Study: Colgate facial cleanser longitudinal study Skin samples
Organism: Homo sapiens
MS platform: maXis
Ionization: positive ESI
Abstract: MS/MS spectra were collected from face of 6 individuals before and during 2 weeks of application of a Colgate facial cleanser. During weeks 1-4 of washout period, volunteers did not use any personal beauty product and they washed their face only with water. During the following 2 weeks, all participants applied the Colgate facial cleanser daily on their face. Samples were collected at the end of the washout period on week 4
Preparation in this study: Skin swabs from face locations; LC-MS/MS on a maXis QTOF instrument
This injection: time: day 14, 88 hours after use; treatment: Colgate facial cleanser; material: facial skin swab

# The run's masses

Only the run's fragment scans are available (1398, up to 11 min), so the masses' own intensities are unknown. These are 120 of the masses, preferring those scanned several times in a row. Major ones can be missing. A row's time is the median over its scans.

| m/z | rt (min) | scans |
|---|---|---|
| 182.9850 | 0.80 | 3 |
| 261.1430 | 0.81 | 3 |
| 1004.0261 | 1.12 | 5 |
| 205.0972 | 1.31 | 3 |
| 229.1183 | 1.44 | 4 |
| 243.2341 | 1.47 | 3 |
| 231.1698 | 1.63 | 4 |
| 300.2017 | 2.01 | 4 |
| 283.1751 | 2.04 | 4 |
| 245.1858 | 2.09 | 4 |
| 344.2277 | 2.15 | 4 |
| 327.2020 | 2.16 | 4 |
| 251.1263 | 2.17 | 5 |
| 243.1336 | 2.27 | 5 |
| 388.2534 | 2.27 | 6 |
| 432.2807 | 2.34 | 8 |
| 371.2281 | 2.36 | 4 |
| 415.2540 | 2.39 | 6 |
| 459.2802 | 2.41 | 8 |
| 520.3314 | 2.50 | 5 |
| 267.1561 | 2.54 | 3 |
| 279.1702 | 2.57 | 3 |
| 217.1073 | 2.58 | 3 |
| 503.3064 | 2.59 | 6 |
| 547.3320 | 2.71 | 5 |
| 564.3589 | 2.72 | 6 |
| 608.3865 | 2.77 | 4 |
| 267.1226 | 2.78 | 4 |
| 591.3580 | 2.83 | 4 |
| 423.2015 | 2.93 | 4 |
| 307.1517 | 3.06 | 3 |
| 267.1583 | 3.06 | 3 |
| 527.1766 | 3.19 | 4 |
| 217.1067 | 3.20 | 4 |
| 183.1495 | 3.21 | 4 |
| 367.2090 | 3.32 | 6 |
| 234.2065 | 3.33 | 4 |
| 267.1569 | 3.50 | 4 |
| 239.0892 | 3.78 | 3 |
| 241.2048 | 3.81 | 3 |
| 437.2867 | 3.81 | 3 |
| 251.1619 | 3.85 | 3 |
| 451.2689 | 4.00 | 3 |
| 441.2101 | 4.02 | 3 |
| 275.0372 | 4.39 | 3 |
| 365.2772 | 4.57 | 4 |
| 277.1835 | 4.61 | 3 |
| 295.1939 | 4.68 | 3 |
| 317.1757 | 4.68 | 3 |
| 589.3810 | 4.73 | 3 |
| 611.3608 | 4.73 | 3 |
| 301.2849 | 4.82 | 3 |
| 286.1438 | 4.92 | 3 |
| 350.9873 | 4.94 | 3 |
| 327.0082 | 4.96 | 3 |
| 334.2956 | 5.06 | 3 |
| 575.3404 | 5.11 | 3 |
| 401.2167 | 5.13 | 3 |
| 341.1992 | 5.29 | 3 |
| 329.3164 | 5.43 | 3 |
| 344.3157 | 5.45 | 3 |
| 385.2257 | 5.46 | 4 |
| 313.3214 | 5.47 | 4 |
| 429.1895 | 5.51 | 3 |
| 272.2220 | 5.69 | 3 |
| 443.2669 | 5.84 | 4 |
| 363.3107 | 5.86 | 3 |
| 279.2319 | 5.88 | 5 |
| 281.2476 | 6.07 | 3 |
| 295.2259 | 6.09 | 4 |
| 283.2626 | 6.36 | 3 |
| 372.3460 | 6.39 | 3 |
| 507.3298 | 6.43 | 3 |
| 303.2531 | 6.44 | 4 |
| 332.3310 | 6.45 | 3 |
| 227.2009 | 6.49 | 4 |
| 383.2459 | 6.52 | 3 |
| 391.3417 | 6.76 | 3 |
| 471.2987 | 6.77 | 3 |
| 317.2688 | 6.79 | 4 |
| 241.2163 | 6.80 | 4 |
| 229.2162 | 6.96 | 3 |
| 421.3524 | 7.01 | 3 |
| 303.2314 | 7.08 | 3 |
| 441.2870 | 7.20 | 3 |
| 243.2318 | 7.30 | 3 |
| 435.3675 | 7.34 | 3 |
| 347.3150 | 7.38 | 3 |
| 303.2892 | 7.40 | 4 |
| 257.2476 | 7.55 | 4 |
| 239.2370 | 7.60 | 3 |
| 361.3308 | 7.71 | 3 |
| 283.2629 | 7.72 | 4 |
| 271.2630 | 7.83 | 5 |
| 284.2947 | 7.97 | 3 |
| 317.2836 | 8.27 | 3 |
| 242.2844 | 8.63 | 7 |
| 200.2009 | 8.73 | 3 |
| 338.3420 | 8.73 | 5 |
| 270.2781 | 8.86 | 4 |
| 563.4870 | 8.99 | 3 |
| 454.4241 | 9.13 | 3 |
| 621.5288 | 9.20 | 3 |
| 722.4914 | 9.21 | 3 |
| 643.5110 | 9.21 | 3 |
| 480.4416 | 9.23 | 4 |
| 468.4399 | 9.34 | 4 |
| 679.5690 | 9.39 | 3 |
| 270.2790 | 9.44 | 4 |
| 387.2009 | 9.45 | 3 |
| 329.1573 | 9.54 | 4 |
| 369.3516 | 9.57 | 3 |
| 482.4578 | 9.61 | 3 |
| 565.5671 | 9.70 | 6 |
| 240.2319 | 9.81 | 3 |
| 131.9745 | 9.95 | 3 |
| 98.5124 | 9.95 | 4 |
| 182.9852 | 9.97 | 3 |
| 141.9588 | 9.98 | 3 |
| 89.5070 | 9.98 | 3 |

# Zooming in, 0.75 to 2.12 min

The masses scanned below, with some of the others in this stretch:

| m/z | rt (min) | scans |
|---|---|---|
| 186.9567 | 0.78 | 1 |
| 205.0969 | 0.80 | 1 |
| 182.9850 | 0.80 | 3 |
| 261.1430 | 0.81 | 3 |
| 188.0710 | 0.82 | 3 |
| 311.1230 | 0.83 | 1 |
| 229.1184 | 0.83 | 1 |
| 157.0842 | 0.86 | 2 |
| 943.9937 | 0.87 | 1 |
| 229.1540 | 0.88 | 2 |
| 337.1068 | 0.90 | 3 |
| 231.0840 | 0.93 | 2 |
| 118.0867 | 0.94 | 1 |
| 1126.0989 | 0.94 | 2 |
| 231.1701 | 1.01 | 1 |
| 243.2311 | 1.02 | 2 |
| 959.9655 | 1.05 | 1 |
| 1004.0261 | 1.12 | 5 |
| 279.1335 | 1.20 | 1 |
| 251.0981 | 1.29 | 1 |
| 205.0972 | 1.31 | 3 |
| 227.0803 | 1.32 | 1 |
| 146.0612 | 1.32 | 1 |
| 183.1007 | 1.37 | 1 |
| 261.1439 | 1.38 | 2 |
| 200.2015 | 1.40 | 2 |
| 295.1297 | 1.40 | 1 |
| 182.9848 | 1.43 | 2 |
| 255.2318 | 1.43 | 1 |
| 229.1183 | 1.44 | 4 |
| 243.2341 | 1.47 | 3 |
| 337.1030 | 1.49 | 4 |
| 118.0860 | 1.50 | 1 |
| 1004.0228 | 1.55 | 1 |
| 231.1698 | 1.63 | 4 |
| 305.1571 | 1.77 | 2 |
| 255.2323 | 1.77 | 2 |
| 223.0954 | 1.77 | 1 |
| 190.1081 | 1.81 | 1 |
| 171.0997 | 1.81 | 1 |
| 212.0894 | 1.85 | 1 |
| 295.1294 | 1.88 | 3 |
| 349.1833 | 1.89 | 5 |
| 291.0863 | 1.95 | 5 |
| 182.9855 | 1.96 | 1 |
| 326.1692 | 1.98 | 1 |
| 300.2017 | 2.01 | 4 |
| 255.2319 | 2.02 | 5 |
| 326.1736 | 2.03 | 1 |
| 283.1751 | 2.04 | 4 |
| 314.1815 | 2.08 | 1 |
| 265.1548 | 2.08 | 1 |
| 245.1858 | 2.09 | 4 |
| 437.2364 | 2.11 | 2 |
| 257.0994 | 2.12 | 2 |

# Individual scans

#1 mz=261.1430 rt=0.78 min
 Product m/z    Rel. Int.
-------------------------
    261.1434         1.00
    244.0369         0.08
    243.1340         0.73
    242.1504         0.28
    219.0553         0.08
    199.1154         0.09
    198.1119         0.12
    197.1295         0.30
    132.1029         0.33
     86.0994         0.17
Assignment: [M+H]+ of C11H20N2O5; a weak lead is gamma-Glutamylleucine, CC(C)CC(NC(=O)CCC(N)C(=O)O)C(=O)O or something close to it. Confidence 0.67. Likely class: Carboxylic acids and derivatives. A better scan would help confirm this.
Possible structures for C11H20N2O5 [M+H]+ (probability):
  gamma-Glutamylleucine, CC(C)CC(NC(=O)CCC(N)C(=O)O)C(=O)O: 0.35
  2-[[(4S)-4-amino-4-carboxybutanoyl]amino]hexanoic acid, CCCCC(NC(=O)CCC(N)C(=O)O)C(=O)O: 0.05
  gamma-Glu-Ile, CCC(C)C(NC(=O)CCC(N)C(=O)O)C(=O)O: 0.04
  Glu-Leu, CC(C)CC(NC(=O)C(N)CCC(=O)O)C(=O)O: 0.03
  not listed: 0.53
Annotated peaks:
  261.1434 = C11H21N2O5+ (precursor)
  243.1340 = C11H19N2O4+ loss of H2O
  198.1119 = C10H16NO3+ loss of CH5NO2
  197.1295 = C10H17N2O2+ loss of CH2O2 + H2O
  132.1029 = C6H14NO2+ loss of C5H7NO3

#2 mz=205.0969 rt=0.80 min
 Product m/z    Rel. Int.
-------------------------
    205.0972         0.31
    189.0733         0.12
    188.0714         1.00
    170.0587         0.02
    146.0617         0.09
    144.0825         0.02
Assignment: Likely Tryptophan, NC(Cc1c[nH]c2ccccc12)C(=O)O (C11H12N2O2, [M+H]+). A better scan would help confirm this. Confidence 0.72.
Possible structures for C11H12N2O2 [M+H]+ (probability):
  Tryptophan, NC(Cc1c[nH]c2ccccc12)C(=O)O: 0.72
  not listed: 0.28
Annotated peaks:
  205.0972 = C11H13N2O2+ (precursor)
  188.0714 = C11H10NO2+ loss of NH3

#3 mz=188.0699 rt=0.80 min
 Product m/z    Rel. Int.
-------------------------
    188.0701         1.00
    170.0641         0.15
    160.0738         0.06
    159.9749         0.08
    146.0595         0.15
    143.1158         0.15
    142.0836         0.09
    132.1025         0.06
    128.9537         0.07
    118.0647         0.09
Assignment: Appears at about the same time as scan 2, and together they fit one molecule, C11H12N2O2, as [M+H]+ there and [M+H-NH3]+ here. So this ion is probably C11H10NO2+.

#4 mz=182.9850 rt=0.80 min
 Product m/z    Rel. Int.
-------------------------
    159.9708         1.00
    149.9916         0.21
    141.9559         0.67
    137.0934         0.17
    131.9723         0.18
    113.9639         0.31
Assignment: Likely inorganic or metal-containing ion. Confidence 0.80.

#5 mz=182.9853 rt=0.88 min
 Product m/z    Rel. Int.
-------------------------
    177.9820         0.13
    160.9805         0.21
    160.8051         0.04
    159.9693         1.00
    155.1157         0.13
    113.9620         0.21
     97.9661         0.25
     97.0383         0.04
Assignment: Likely inorganic or metal-containing ion. Confidence 0.80.

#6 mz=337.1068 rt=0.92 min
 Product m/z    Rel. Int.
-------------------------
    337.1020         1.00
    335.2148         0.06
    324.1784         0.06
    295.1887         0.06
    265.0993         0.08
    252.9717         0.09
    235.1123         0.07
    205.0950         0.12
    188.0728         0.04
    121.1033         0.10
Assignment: Ion formula probably C18H18NaO5+. Another ion of the same compound would help confirm this.

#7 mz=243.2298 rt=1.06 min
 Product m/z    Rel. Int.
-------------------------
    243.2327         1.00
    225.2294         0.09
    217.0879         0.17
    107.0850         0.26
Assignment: Ion formula probably C15H31O2+. A better scan would help confirm this. Confidence 0.76.
Annotated peaks:
  243.2327 = C15H31O2+ (precursor)
  107.0850 = C8H11+

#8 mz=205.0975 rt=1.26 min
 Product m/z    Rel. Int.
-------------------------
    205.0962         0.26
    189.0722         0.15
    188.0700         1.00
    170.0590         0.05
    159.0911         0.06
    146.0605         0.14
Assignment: Likely Tryptophan, NC(Cc1c[nH]c2ccccc12)C(=O)O (C11H12N2O2, [M+H]+). Confidence 0.82. Likely class: Indoles and derivatives.
Possible structures for C11H12N2O2 [M+H]+ (probability):
  Tryptophan, NC(Cc1c[nH]c2ccccc12)C(=O)O: 0.82
  not listed: 0.18
Annotated peaks:
  205.0962 = C11H13N2O2+ (precursor)
  188.0700 = C11H10NO2+ loss of NH3
  170.0590 = C11H8NO+ loss of H2O + NH3
  159.0911 = C10H11N2+ tryptophan immonium
  146.0605 = C9H8NO+ loss of C2H5NO

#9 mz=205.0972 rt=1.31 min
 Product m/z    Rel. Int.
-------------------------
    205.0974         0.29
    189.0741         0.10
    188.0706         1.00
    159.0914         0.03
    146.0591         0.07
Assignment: Likely Tryptophan, NC(Cc1c[nH]c2ccccc12)C(=O)O (C11H12N2O2, [M+H]+). Confidence 0.78. Likely class: Indoles and derivatives.
Possible structures for C11H12N2O2 [M+H]+ (probability):
  Tryptophan, NC(Cc1c[nH]c2ccccc12)C(=O)O: 0.78
  not listed: 0.22
Annotated peaks:
  205.0974 = C11H13N2O2+ (precursor)
  188.0706 = C11H10NO2+ loss of NH3
  146.0591 = C9H8NO+ loss of C2H5NO

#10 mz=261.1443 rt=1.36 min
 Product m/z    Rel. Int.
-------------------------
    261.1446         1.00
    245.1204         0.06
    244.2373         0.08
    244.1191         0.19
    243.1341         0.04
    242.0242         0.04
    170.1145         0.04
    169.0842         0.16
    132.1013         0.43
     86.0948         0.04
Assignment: [M+H]+ of C11H20N2O5; a weak lead is gamma-Glutamylleucine, CC(C)CC(NC(=O)CCC(N)C(=O)O)C(=O)O or something close to it. A better scan would help confirm this. Confidence 0.64.
Possible structures for C11H20N2O5 [M+H]+ (probability):
  gamma-Glutamylleucine, CC(C)CC(NC(=O)CCC(N)C(=O)O)C(=O)O: 0.29
  2-[[(4S)-4-amino-4-carboxybutanoyl]amino]hexanoic acid, CCCCC(NC(=O)CCC(N)C(=O)O)C(=O)O: 0.12
  gamma-Glu-Ile, CCC(C)C(NC(=O)CCC(N)C(=O)O)C(=O)O: 0.10
  6-[[(4S)-4-amino-4-carboxybutanoyl]amino]hexanoic acid, NC(CCC(=O)NCCCCCC(=O)O)C(=O)O: 0.03
  not listed: 0.46
Annotated peaks:
  261.1446 = C11H21N2O5+ (precursor)
  244.1191 = C11H18NO5+ loss of NH3
  243.1341 = C11H19N2O4+ loss of H2O
  132.1013 = C6H14NO2+ loss of C5H7NO3

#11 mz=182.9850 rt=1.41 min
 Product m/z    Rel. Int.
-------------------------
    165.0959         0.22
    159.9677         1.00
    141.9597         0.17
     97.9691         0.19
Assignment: Likely inorganic or metal-containing ion. A better scan would help confirm this. Confidence 0.72.

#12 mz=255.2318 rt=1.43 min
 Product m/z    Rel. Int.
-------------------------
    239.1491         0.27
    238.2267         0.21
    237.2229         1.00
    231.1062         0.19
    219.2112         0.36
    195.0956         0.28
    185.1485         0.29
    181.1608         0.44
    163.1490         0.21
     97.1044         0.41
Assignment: A weak lead: FA 16:1, C16H30O2, [M+H]+. Some main peaks are unassigned, so the spectrum may be mixed.

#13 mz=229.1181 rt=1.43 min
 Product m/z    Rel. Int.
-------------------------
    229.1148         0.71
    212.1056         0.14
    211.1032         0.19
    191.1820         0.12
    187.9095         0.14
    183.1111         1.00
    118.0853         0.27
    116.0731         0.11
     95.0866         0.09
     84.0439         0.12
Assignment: Small ions: 118.0853 C5H12NO2+, 95.0866 C7H11+.

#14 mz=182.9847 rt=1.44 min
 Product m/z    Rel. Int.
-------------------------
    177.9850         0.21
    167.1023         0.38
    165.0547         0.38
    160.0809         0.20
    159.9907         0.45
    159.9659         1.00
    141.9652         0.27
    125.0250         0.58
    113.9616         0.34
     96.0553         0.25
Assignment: Likely inorganic or metal-containing ion. A better scan would help confirm this. Confidence 0.78.

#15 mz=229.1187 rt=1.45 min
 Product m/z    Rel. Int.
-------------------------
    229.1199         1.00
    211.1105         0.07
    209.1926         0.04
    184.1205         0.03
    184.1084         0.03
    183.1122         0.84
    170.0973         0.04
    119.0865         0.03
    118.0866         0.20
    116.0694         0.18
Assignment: [M+H]+ of C10H16N2O4; a weak lead is Pyroglutamylvaline, CC(C)C(NC(=O)C1CCC(=O)N1)C(=O)O or something close to it. Confidence 0.51. Likely class: Carboxylic acids and derivatives.
Possible structures for C10H16N2O4 [M+H]+ (probability):
  Pyroglutamylvaline, CC(C)C(NC(=O)C1CCC(=O)N1)C(=O)O: 0.31
  3-(3,6-dioxo-5-propan-2-ylpiperazin-2-yl)propanoic acid, CC(C)C1NC(=O)C(CCC(=O)O)NC1=O: 0.11
  not listed: 0.58
Annotated peaks:
  229.1199 = C10H17N2O4+ (precursor)
  183.1122 = C9H15N2O2+ loss of CH2O2
  118.0866 = C5H12NO2+ loss of C5H5NO2
  116.0694 = C5H10NO2+ loss of C5H7NO2

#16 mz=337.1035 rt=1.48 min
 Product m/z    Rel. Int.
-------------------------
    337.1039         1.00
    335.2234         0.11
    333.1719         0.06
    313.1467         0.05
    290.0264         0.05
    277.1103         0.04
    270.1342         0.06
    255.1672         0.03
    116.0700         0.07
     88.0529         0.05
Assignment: Ion formula probably C18H18NaO5+. Another ion of the same compound would help confirm this.

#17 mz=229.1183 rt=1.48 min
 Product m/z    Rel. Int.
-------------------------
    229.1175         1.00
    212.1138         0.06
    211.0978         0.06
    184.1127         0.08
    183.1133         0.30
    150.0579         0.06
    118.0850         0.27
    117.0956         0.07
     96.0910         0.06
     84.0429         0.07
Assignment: Composition C10H17N2O4+; not identified further. A better scan would help confirm this.

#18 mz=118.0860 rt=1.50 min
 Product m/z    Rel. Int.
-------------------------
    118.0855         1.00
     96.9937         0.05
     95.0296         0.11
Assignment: Ion formula probably C5H12NO2+. Possibly formed in the source.

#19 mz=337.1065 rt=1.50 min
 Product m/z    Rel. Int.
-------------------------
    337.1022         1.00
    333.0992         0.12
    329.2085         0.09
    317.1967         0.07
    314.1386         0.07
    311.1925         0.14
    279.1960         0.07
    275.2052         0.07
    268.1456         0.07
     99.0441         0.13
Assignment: Ion formula probably C18H18NaO5+. Another ion of the same compound would help confirm this.

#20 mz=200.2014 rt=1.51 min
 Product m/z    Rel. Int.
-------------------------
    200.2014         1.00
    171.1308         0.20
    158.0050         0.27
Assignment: Ion formula probably C12H26NO+. A better scan would help confirm this.

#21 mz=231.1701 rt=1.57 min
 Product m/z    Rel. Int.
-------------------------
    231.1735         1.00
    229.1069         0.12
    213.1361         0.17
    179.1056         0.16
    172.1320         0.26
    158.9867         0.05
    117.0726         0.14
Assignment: Tentative formulas, best first: C11H23N2O3+ 0.13.

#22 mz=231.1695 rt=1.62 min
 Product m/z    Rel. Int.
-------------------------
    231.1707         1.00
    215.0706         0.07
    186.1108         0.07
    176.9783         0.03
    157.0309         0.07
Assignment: Ion formula probably C11H23N2O3+. A better scan would help confirm this.

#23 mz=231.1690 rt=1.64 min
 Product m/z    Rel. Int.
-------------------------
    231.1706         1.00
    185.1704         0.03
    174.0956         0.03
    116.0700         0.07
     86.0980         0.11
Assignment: Ion formula probably C11H23N2O3+. A better scan would help confirm this.

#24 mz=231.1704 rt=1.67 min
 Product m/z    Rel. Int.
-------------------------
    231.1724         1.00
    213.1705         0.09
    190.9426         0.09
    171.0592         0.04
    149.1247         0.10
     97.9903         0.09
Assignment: Ion formula probably C11H23N2O3+. A better scan would help confirm this.

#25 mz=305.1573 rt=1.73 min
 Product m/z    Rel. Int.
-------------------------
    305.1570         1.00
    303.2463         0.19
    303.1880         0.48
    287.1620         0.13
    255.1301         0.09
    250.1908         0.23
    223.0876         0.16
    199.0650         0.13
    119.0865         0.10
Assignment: Ion formula probably C12H26NaO7+. Another ion of the same compound would help confirm this. Some main peaks are unassigned, so the spectrum may be mixed.

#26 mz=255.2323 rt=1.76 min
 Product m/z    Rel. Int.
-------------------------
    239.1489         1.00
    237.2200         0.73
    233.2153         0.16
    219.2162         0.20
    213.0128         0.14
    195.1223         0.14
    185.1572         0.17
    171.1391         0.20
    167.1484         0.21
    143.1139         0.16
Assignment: Ion formula probably C16H31O2+. Some main peaks are unassigned, so the spectrum may be mixed.

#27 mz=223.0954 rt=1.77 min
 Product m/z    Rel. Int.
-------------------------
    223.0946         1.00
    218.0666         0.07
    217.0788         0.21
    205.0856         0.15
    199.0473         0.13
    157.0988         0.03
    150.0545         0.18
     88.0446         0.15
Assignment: Ion formula probably C10H16NaO4+. A better scan would help confirm this.

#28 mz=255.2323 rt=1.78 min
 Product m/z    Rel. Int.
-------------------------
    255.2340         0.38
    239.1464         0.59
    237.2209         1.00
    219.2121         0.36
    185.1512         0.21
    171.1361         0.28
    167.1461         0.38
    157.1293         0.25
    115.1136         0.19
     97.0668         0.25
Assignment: Ion C16H31O2+, likely [M+H]+ of C16H30O2; structure open. Some main peaks are unassigned, so the spectrum may be mixed.

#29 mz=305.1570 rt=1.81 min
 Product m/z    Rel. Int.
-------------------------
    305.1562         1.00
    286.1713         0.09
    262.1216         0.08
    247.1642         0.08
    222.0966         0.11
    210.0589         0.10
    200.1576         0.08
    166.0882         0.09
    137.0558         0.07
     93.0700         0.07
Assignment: Ion formula probably C12H26NaO7+. Another ion of the same compound would help confirm this.

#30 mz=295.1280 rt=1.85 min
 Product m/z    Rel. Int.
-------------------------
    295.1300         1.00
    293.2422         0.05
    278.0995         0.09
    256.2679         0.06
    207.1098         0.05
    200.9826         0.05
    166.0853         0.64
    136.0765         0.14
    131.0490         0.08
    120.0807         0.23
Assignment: Tentatively Glutamylphenylalanine, NC(CCC(=O)NC(Cc1ccccc1)C(=O)O)C(=O)O (C14H18N2O5, [M+H]+). Confidence 0.58. Likely class: Carboxylic acids and derivatives.
Possible structures for C14H18N2O5 [M+H]+ (probability):
  Glutamylphenylalanine, NC(CCC(=O)NC(Cc1ccccc1)C(=O)O)C(=O)O: 0.58
  not listed: 0.42
Annotated peaks:
  295.1300 = C14H19N2O5+ (precursor)
  166.0853 = C9H12NO2+ loss of C5H7NO3
  136.0765 = C8H10NO+ loss of C6H9NO4
  131.0490 = C9H7O+ loss of C5H12N2O4
  120.0807 = C8H10N+ loss of C6H9NO5

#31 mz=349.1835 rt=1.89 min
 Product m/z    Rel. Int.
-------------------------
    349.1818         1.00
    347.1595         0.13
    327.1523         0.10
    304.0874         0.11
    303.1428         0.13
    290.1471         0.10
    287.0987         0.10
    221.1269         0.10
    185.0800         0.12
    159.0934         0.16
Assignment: Ion formula probably C18H23F2N4O+. A better scan would help confirm this.

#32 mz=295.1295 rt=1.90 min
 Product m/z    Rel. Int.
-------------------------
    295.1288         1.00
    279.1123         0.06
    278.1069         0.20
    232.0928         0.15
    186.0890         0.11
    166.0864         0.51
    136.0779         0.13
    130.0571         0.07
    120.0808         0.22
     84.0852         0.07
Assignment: Likely Glutamylphenylalanine, NC(CCC(=O)NC(Cc1ccccc1)C(=O)O)C(=O)O (C14H18N2O5, [M+H]+). Confidence 0.71. Likely class: Carboxylic acids and derivatives.
Possible structures for C14H18N2O5 [M+H]+ (probability):
  Glutamylphenylalanine, NC(CCC(=O)NC(Cc1ccccc1)C(=O)O)C(=O)O: 0.71
  not listed: 0.29
Annotated peaks:
  295.1288 = C14H19N2O5+ (precursor)
  166.0864 = C9H12NO2+ loss of C5H7NO3
  120.0808 = C8H10N+ phenylalanine immonium

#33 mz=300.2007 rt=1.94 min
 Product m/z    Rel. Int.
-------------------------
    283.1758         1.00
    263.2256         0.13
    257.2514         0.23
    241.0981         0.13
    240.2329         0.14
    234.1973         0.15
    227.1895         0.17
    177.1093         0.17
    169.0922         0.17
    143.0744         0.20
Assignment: Composition C12H30NO7+; not identified further. A better scan would help confirm this.

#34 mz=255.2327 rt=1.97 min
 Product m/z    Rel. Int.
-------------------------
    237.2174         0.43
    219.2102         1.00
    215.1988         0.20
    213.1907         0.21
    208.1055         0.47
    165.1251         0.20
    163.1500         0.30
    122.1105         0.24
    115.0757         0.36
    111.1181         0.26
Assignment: Ion formula probably C16H31O2+. Some main peaks are unassigned, so the spectrum may be mixed.

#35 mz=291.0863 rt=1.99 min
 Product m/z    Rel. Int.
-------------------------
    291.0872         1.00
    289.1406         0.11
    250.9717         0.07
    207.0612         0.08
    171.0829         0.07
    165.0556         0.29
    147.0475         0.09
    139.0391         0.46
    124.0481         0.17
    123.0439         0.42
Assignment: [M+H]+ of C15H14O6; a weak lead is epicatechin, Oc1cc(O)c2c(c1)OC(c1ccc(O)c(O)c1)C(O)C2 or something close to it. Confidence 0.56. Likely class: Flavonoids.
Possible structures for C15H14O6 [M+H]+ (probability):
  epicatechin, Oc1cc(O)c2c(c1)OC(c1ccc(O)c(O)c1)C(O)C2: 0.26
  2-(2,3-dihydroxyphenyl)-3,4-dihydro-2H-chromene-3,5,7-triol, Oc1cc(O)c2c(c1)OC(c1cccc(O)c1O)C(O)C2: 0.08
  not listed: 0.66
Annotated peaks:
  291.0872 = C15H15O6+ (precursor)
  165.0556 = C9H9O3+ loss of C6H6O3
  139.0391 = C7H7O3+ loss of C8H8O3
  123.0439 = C7H7O2+ loss of C8H8O4

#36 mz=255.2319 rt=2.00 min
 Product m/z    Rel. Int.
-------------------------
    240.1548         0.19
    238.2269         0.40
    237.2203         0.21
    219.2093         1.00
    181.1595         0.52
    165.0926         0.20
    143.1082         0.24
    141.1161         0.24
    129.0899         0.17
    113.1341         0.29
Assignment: A weak lead: FA 16:1, C16H30O2, [M+H]+. Confidence 0.59.
Annotated peaks:
  237.2203 = C16H29O+ loss of H2O
  219.2093 = C16H27+ loss of 2 H2O
  181.1595 = C12H21O+ loss of C4H10O
  129.0899 = C7H13O2+ loss of C9H18

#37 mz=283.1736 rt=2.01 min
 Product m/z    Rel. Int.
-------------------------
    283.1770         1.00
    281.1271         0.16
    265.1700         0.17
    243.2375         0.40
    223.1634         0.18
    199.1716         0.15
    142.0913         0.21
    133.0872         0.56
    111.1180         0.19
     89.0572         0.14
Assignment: Composition C12H27O7+; not identified further. A better scan would help confirm this.

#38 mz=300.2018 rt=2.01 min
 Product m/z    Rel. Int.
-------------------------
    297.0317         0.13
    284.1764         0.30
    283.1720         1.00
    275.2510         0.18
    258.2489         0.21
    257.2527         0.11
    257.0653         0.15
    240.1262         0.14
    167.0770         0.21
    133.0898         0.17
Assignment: Composition C12H30NO7+; not identified further. A better scan would help confirm this. Some main peaks are unassigned, so the spectrum may be mixed.

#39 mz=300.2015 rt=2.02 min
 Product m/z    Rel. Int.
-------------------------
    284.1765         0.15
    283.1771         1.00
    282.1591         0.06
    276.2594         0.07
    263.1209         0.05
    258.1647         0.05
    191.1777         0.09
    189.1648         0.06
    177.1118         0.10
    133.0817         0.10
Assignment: Ion formula probably C12H30NO7+. Another ion of the same compound would help confirm this. Confidence 0.52.
Annotated peaks:
  283.1771 = C12H27O7+ loss of NH3

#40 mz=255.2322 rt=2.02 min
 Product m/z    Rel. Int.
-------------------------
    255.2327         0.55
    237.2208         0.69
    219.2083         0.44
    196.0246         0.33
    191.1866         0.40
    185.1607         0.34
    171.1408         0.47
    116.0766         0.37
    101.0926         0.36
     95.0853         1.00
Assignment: Ion C16H31O2+, likely [M+H]+ of C16H30O2; structure open. Some main peaks are unassigned, so the spectrum may be mixed.

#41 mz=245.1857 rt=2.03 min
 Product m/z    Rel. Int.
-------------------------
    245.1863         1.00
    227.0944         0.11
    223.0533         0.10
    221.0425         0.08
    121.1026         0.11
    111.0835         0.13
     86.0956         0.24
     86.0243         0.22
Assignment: Likely Leucylleucine, CC(C)CC(N)C(=O)NC(CC(C)C)C(=O)O or a close isomer (C12H24N2O3, [M+H]+). Confidence 0.70. Likely class: Carboxylic acids and derivatives. A better scan would help confirm this.
Possible structures for C12H24N2O3 [M+H]+ (probability):
  Leucylleucine, CC(C)CC(N)C(=O)NC(CC(C)C)C(=O)O: 0.47
  H-Leu-Ile-OH, CCC(C)C(NC(=O)C(N)CC(C)C)C(=O)O: 0.04
  H-Ile-Leu-OH, CCC(C)C(N)C(=O)NC(CC(C)C)C(=O)O: 0.04
  Isoleucylisoleucine, CCC(C)C(N)C(=O)NC(C(=O)O)C(C)CC: 0.03
  not listed: 0.42
Annotated peaks:
  245.1863 = C12H25N2O3+ (precursor)
  121.1026 = C9H13+
  86.0956 = C5H12N+ loss of C7H13NO3
  86.0243 = C3H4NO2+ loss of C9H21NO

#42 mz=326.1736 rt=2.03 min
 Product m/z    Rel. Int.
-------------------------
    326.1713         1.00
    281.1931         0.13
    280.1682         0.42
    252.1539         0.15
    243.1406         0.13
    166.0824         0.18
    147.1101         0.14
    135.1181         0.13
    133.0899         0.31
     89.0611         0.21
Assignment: Losses from the precursor: CH2O2 to 280.1682. Small ions: 135.1181 C10H15+, 89.0611 C4H9O2+. Commonly read as 89.0611 (polyethylene glycol unit), though other structures fit. Tentative formulas, best first: C12H28N3O5S+ 0.45.

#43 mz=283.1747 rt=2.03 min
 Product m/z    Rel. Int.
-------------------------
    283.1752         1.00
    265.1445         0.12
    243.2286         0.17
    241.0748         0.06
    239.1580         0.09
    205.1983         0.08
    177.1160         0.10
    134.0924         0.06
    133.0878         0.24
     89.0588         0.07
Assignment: Ion C12H27O7+, likely [M+H]+ of C12H26O7; structure open.

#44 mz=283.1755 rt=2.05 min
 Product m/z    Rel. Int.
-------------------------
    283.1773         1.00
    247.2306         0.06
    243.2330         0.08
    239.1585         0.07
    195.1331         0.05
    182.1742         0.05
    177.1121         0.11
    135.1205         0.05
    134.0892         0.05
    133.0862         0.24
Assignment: Composition C12H27O7+; not identified further. A better scan would help confirm this.

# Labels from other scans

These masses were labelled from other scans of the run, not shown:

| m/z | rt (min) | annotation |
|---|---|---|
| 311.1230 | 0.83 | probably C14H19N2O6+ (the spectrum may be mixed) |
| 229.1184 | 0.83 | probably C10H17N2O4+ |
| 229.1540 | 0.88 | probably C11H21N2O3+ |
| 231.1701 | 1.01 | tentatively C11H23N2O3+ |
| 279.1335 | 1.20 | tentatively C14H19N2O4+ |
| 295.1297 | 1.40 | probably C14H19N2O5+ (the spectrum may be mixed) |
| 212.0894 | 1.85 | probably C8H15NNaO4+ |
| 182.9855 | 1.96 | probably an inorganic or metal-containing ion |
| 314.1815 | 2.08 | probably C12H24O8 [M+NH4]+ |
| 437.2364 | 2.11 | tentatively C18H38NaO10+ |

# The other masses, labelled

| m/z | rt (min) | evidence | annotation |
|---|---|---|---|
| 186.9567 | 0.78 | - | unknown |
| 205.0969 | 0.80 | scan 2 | likely Tryptophan, C11H12N2O2 [M+H]+ |
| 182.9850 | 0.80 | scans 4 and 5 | probably an inorganic or metal-containing ion |
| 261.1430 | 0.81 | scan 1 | tentatively gamma-Glutamylleucine or an isomer, C11H20N2O5 [M+H]+ |
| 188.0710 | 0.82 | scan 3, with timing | probably [M+H-NH3]+ of the molecule that gives 205.0969 (likely Tryptophan) |
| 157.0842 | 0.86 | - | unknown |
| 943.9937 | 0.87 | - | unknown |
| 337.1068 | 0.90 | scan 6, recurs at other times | tentatively C18H18NaO5+ (perhaps background, or a peak's tail) |
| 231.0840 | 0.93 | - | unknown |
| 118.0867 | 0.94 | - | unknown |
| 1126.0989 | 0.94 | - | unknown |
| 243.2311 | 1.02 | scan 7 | tentatively C15H31O2+ |
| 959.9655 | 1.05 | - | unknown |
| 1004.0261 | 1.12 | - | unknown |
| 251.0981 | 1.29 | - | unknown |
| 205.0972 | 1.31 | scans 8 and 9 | likely Tryptophan, C11H12N2O2 [M+H]+ |
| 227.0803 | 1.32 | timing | probably [M+Na]+ of the molecule that gives 205.0972 (likely Tryptophan) |
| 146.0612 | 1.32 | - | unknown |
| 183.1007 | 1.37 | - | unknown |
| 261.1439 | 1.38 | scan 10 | tentatively gamma-Glutamylleucine or an isomer, C11H20N2O5 [M+H]+ |
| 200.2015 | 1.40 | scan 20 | tentatively C12H26NO+ |
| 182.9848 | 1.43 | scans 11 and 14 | probably an inorganic or metal-containing ion |
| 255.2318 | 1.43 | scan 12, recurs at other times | tentatively FA 16:1, C16H30O2 [M+H]+ (the spectrum may be mixed) (perhaps background, or a peak's tail) |
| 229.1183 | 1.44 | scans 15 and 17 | tentatively Pyroglutamylvaline or an isomer, C10H16N2O4 [M+H]+ |
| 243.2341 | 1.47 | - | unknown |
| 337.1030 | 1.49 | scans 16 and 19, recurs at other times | tentatively C18H18NaO5+ (perhaps background, or a peak's tail) |
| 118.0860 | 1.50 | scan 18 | tentatively C5H12NO2+ |
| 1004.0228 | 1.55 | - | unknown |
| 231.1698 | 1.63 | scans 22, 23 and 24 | tentatively C11H23N2O3+ |
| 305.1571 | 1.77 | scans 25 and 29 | tentatively C12H26NaO7+ (the spectrum may be mixed) |
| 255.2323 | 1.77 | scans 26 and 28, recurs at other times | probably C16H30O2 [M+H]+ (the spectrum may be mixed) (perhaps background, or a peak's tail) |
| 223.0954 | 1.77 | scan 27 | tentatively C10H16NaO4+ |
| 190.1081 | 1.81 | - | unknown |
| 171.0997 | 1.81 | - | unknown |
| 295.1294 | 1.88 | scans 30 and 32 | likely Glutamylphenylalanine, C14H18N2O5 [M+H]+ |
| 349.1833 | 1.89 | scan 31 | tentatively C18H23F2N4O+ |
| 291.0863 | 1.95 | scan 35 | tentatively epicatechin or an isomer, C15H14O6 [M+H]+ |
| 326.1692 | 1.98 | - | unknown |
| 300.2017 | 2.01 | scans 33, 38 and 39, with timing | probably [M+NH4]+ of the molecule that gives 283.1751 (C12H26O7), in a PEG-type series, so probably a contaminant |
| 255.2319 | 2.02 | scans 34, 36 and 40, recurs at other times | tentatively FA 16:1, C16H30O2 [M+H]+ (perhaps background, or a peak's tail) |
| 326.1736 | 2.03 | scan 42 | unknown |
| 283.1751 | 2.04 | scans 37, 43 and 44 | probably C12H26O7 [M+H]+, in a PEG-type series, so probably a contaminant |
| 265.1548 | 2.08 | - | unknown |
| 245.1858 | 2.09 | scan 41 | likely Leucylleucine or an isomer, C12H24N2O3 [M+H]+ |
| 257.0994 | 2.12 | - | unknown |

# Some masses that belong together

- At 0.80 min, 2 masses probably come from one molecule, likely Tryptophan (C11H12N2O2): 205.0969 [M+H]+ and 188.0710 [M+H-NH3]+.
- At 1.31 min, 2 masses probably come from one molecule, likely Tryptophan (C11H12N2O2): 205.0972 [M+H]+ and 227.0803 [M+Na]+.
- At 2.04 min, 2 masses probably come from one molecule, C12H26O7, in a PEG-type series, so probably a contaminant: 283.1751 [M+H]+ and 300.2017 [M+NH4]+.